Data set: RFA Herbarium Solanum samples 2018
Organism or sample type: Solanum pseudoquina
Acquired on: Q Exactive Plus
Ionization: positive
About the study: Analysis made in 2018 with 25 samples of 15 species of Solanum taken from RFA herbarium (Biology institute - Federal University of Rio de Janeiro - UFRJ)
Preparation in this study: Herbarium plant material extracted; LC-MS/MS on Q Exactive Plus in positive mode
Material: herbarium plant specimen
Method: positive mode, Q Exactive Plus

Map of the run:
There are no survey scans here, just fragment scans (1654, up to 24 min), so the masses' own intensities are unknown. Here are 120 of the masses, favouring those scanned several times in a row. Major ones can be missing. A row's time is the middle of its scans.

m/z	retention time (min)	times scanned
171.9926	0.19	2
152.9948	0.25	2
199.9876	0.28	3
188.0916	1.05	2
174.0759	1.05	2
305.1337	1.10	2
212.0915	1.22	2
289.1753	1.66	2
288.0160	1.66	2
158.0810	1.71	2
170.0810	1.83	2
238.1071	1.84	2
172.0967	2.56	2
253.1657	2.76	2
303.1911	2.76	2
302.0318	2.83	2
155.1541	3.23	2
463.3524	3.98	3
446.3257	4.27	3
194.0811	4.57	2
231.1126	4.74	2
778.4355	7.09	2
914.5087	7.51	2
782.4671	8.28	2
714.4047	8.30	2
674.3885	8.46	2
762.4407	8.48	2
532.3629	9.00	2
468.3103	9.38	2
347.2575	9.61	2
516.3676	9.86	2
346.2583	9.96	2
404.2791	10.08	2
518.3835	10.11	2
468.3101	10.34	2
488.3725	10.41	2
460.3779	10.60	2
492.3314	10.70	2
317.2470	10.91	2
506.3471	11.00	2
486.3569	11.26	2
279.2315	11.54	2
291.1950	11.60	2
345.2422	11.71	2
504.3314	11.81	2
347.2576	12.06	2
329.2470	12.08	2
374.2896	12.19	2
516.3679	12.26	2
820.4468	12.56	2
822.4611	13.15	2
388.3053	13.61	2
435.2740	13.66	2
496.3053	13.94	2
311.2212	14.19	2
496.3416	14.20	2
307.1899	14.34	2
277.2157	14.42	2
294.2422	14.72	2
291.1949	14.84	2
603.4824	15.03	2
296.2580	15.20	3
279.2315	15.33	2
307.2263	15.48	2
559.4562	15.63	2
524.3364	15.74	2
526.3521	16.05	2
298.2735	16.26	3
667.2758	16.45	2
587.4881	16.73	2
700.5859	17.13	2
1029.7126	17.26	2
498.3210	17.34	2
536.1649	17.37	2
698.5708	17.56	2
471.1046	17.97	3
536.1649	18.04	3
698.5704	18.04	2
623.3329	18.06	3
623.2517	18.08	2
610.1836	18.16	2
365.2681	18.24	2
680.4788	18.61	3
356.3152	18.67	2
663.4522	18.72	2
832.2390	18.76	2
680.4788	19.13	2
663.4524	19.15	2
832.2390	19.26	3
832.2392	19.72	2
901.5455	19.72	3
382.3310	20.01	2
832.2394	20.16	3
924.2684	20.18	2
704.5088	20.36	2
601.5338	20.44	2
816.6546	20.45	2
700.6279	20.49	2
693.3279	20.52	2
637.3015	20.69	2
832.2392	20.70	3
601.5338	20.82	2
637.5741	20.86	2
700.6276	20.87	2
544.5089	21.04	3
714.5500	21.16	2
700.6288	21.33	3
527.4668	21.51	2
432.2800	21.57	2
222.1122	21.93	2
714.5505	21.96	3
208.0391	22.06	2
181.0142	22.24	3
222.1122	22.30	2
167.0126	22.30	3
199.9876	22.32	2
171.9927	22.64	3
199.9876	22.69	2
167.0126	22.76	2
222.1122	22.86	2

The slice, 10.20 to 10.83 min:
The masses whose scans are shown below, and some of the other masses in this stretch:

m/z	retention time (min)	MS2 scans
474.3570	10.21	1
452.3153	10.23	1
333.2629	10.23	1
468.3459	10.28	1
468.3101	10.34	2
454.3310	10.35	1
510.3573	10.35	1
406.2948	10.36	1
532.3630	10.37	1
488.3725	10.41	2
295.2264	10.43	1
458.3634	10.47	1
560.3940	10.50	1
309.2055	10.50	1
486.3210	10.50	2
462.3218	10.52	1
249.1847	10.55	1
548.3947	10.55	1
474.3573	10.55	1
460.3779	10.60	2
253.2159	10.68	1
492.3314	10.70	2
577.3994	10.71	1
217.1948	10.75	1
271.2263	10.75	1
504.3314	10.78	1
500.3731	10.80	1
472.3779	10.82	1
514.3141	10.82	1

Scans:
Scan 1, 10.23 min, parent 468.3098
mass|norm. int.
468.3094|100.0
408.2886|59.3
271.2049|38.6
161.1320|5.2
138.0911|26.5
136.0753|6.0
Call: C29H42NO4+; most likely C29H41NO4 as [M+H]+. No structure assigned. (p = 0.80).
Possible structures for C29H41NO4 [M+H]+ (probability):
- 0.20 CC(=O)OC1CCC2(C)C(C1)C(=O)CC1C2CCC2(C)C(C(C)c3ncc(C)cc3O)CCC12
- 0.03 CC(=O)OC1CC2C3CC=C4CC(O)CCC4(C)C3CCC2(C)C1C(C)c1ncc(C)cc1O (in silico)
- 0.77 something else
Peaks:
- 136.0753 = C8H10NO+
- 138.0911 = C8H12NO+
- 161.1320 = C12H17+
- 271.2049 = C19H27O+ (C10H15NO3 lost)
- 408.2886 = C27H38NO2+ (C2H4O2 lost)
- 468.3094 = precursor

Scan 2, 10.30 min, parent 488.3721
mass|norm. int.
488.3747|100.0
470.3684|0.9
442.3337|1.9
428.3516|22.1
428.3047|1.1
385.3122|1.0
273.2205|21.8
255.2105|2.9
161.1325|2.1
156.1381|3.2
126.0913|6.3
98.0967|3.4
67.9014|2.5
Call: C30H50NO4+; most likely C30H49NO4 as [M+H]+. No structure assigned. (p = 0.77).
Possible structures for C30H49NO4 [M+H]+ (probability):
- 0.15 CC(=O)OC1CC(C)CN(C)C12OC1CC3C4CCC5CC(O)CCC5(C)C4CCC3(C)C1C2C (in silico)
- 0.85 something else
Peaks:
- 98.0967 = C6H12N+
- 126.0913 = C7H12NO+
- 156.1381 = C9H18NO+
- 161.1325 = C12H17+
- 255.2105 = C19H27+
- 273.2205 = C19H29O+
- 428.3516 = C28H46NO2+ (C2H4O2 lost)
- 488.3747 = precursor

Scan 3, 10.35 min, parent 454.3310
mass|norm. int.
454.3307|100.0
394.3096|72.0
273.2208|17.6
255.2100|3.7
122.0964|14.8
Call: The ion is C29H44NO3+. (p = 1.00).
Peaks:
- 122.0964 = C8H12N+
- 255.2100 = C19H27+ (C10H17NO3 lost)
- 273.2208 = C19H29O+ (C10H15NO2 lost)
- 394.3096 = C27H40NO+ (C2H4O2 lost)
- 454.3307 = precursor

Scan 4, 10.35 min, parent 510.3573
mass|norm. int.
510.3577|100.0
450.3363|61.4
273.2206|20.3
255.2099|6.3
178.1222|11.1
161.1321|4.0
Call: The ion is C32H48NO4+. (p = 0.98).
Peaks:
- 161.1321 = C12H17+
- 178.1222 = C11H16NO+
- 255.2099 = C19H27+
- 273.2206 = C19H29O+
- 450.3363 = C30H44NO2+ (C2H4O2 lost)
- 510.3577 = precursor

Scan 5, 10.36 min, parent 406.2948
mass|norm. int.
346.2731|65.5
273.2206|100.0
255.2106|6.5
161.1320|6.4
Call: The ion is C24H40NO4+. (p = 0.94).
Peaks:
- 161.1320 = C12H17+
- 255.2106 = C19H27+ (C5H13NO4 lost)
- 273.2206 = C19H29O+ (C5H11NO3 lost)
- 346.2731 = C22H36NO2+ (C2H4O2 lost)

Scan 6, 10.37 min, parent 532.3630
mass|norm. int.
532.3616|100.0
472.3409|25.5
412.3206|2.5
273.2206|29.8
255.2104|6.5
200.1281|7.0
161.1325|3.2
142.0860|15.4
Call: C31H50NO6+; most likely C31H49NO6 as [M+H]+. No structure assigned. (p = 0.94). Likely class: Steroids and steroid derivatives.
Peaks:
- 142.0860 = C7H12NO2+
- 161.1325 = C12H17+
- 200.1281 = C10H18NO3+
- 255.2104 = C19H27+
- 273.2206 = C19H29O+
- 412.3206 = C27H42NO2+ (C4H8O4 lost)
- 472.3409 = C29H46NO4+ (C2H4O2 lost)
- 532.3616 = precursor

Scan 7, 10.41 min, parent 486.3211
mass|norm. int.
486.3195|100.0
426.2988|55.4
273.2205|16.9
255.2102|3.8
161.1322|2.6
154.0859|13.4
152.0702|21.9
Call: The ion is C29H44NO5+. (p = 1.00).
Peaks:
- 152.0702 = C8H10NO2+
- 154.0859 = C8H12NO2+
- 161.1322 = C12H17+
- 255.2102 = C19H27+
- 273.2205 = C19H29O+
- 426.2988 = C27H40NO3+ (C2H4O2 lost)
- 486.3195 = precursor

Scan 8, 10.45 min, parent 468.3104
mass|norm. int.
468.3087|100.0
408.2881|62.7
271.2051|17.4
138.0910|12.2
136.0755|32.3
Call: C29H42NO4+; most likely C29H41NO4 as [M+H]+. No structure assigned. (p = 0.79).
Possible structures for C29H41NO4 [M+H]+ (probability):
- 0.20 CC(=O)OC1CCC2(C)C(C1)C(=O)CC1C2CCC2(C)C(C(C)c3ncc(C)cc3O)CCC12
- 0.03 CC(=O)OC1CC2C3CC=C4CC(O)CCC4(C)C3CCC2(C)C1C(C)c1ncc(C)cc1O (in silico)
- 0.77 something else
Peaks:
- 136.0755 = C8H10NO+
- 138.0910 = C8H12NO+
- 271.2051 = C19H27O+ (C10H15NO3 lost)
- 408.2881 = C27H38NO2+ (C2H4O2 lost)
- 468.3087 = precursor

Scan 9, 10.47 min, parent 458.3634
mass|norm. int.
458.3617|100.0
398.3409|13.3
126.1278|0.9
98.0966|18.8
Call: The ion is C29H48NO3+. (p = 0.98). Likely class: Steroids and steroid derivatives.
Peaks:
- 98.0966 = C6H12N+
- 126.1278 = C8H16N+
- 398.3409 = C27H44NO+ (C2H4O2 lost)
- 458.3617 = precursor

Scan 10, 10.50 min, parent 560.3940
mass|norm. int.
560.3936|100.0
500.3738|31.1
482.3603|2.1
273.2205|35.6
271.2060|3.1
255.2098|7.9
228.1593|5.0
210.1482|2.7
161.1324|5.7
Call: The ion is C33H54NO6+. (p = 0.98).
Peaks:
- 161.1324 = C12H17+
- 210.1482 = C12H20NO2+
- 228.1593 = C12H22NO3+
- 255.2098 = C19H27+
- 271.2060 = C19H27O+
- 273.2205 = C19H29O+
- 500.3738 = C31H50NO4+ (C2H4O2 lost)
- 560.3936 = precursor

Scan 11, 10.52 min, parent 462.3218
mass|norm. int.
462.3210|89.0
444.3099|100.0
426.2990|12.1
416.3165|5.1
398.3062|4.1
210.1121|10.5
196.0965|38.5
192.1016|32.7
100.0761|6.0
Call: Ion formula probably C27H44NO5+. (p = 0.79).
Peaks:
- 100.0761 = C5H10NO+
- 192.1016 = C11H14NO2+
- 196.0965 = C10H14NO3+
- 210.1121 = C11H16NO3+
- 416.3165 = C26H42NO3+ (CH2O2 lost)
- 426.2990 = C27H40NO3+ (2 H2O lost)
- 444.3099 = C27H42NO4+ (H2O lost)
- 462.3210 = precursor

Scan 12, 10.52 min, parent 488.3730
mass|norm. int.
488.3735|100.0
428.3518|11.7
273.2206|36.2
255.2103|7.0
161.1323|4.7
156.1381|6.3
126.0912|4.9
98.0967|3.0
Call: The ion is C30H50NO4+. (p = 1.00). Likely class: Steroids and steroid derivatives.
Peaks:
- 98.0967 = C6H12N+
- 126.0912 = C7H12NO+
- 156.1381 = C9H18NO+
- 161.1323 = C12H17+
- 255.2103 = C19H27+
- 273.2206 = C19H29O+
- 428.3518 = C28H46NO2+ (C2H4O2 lost)
- 488.3735 = precursor

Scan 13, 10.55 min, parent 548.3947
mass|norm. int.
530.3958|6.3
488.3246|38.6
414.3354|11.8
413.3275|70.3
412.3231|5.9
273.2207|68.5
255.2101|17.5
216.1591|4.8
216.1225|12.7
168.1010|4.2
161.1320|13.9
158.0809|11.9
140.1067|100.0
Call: Tentative formulas, best first: C32H54NO6+, score 0.55. Under C32H54NO6+: fragments: 414.3354 C27H44NO2+, 273.2207 C19H29O+, 255.2101 C19H27+, 216.1591 C11H22NO3+, 216.1225 C10H18NO4+, 168.1010 C9H14NO2+, 161.1320 C12H17+, 158.0809 C7H12NO3+.

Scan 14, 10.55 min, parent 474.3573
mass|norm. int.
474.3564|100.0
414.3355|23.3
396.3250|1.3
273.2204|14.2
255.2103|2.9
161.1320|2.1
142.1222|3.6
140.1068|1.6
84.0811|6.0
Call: The ion is C29H48NO4+. (p = 1.00).
Peaks:
- 84.0811 = C5H10N+
- 140.1068 = C8H14NO+
- 142.1222 = C8H16NO+
- 161.1320 = C12H17+
- 255.2103 = C19H27+
- 273.2204 = C19H29O+
- 396.3250 = C27H42NO+ (C2H6O3 lost)
- 414.3355 = C27H44NO2+ (C2H4O2 lost)
- 474.3564 = precursor

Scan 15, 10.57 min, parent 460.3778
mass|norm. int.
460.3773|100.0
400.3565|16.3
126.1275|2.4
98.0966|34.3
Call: C29H50NO3+; most likely C29H49NO3 as [M+H]+. No structure assigned. (p = 0.97). Likely class: Steroids and steroid derivatives.
Possible structures for C29H49NO3 [M+H]+ (probability):
- 0.10 CC(=O)OC1CC2C3CCC4CC(O)CCC4(C)C3CCC2(C)C1C(C)C1CCC(C)CN1 (in silico)
- 0.04 3beta-Acetoxy-22,26-epimino-5alpha-cholestan-20-ol, CC(=O)OC1CCC2(C)C(CCC3C2CCC2(C)C3CCC2C(C)(O)C2CCC(C)CN2)C1
- 0.03 CC(=O)OC1CC2C3CCC4CC(O)CCC4(C)C3CCC2C1(C)C(C)C1CCC(C)CN1 (in silico)
- 0.83 something else
Peaks:
- 98.0966 = C6H12N+
- 126.1275 = C8H16N+
- 400.3565 = C27H46NO+ (C2H4O2 lost)
- 460.3773 = precursor

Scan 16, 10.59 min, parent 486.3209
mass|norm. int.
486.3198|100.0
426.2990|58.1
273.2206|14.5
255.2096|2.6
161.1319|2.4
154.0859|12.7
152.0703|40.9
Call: The ion is C29H44NO5+. (p = 1.00).
Peaks:
- 152.0703 = C8H10NO2+
- 154.0859 = C8H12NO2+
- 161.1319 = C12H17+
- 255.2096 = C19H27+
- 273.2206 = C19H29O+
- 426.2990 = C27H40NO3+ (C2H4O2 lost)
- 486.3198 = precursor

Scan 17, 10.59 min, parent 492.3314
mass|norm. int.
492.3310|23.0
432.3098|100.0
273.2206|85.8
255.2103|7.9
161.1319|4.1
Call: Ion formula probably C28H46NO6+. (p = 0.78).
Peaks:
- 161.1319 = C12H17+
- 255.2103 = C19H27+
- 273.2206 = C19H29O+
- 432.3098 = C26H42NO4+ (C2H4O2 lost)
- 492.3310 = precursor

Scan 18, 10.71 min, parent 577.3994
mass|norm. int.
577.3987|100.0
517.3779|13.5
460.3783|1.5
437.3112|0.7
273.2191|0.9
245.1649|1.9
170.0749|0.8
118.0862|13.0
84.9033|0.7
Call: Ion formula probably C36H53N2O4+. (p = 0.79).
Peaks:
- 118.0862 = C5H12NO2+
- 245.1649 = C15H21N2O+
- 517.3779 = C34H49N2O2+ (C2H4O2 lost)
- 577.3987 = precursor

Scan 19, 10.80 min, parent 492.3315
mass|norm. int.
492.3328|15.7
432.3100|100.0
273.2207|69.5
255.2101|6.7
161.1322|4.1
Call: Ion formula probably C28H46NO6+. (p = 0.78).
Peaks:
- 161.1322 = C12H17+
- 255.2101 = C19H27+
- 273.2207 = C19H29O+
- 432.3100 = C26H42NO4+ (C2H4O2 lost)
- 492.3328 = precursor

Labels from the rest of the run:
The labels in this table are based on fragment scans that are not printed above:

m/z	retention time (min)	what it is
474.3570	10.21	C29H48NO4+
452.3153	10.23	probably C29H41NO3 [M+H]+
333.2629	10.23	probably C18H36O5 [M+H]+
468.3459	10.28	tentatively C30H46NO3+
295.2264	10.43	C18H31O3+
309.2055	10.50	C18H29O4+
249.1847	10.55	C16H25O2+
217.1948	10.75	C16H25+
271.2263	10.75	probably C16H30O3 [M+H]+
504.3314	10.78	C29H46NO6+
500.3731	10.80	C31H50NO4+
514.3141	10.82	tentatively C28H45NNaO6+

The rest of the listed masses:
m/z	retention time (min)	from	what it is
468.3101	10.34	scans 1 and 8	probably C29H41NO4 [M+H]+
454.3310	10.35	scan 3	C29H44NO3+
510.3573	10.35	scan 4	C32H48NO4+
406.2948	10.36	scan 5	C24H40NO4+
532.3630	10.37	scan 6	probably C31H49NO6 [M+H]+
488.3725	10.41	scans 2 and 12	probably C30H49NO4 [M+H]+
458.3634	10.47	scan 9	C29H48NO3+
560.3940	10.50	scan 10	C33H54NO6+
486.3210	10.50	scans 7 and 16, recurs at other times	C29H44NO5+ (perhaps background, or a peak's tail)
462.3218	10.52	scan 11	tentatively C27H44NO5+
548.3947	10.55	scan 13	unknown
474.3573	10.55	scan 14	C29H48NO4+
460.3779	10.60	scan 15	probably C29H49NO3 [M+H]+
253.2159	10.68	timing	probably [M+H-H2O]+ of the molecule that gives 271.2263 (C16H30O3)
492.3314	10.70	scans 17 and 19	tentatively C28H46NO6+
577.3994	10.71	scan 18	tentatively C36H53N2O4+
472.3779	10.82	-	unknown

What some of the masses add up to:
- At 10.75 min, 2 masses probably come from one molecule, C16H30O3: 271.2263 [M+H]+ and 253.2159 [M+H-H2O]+.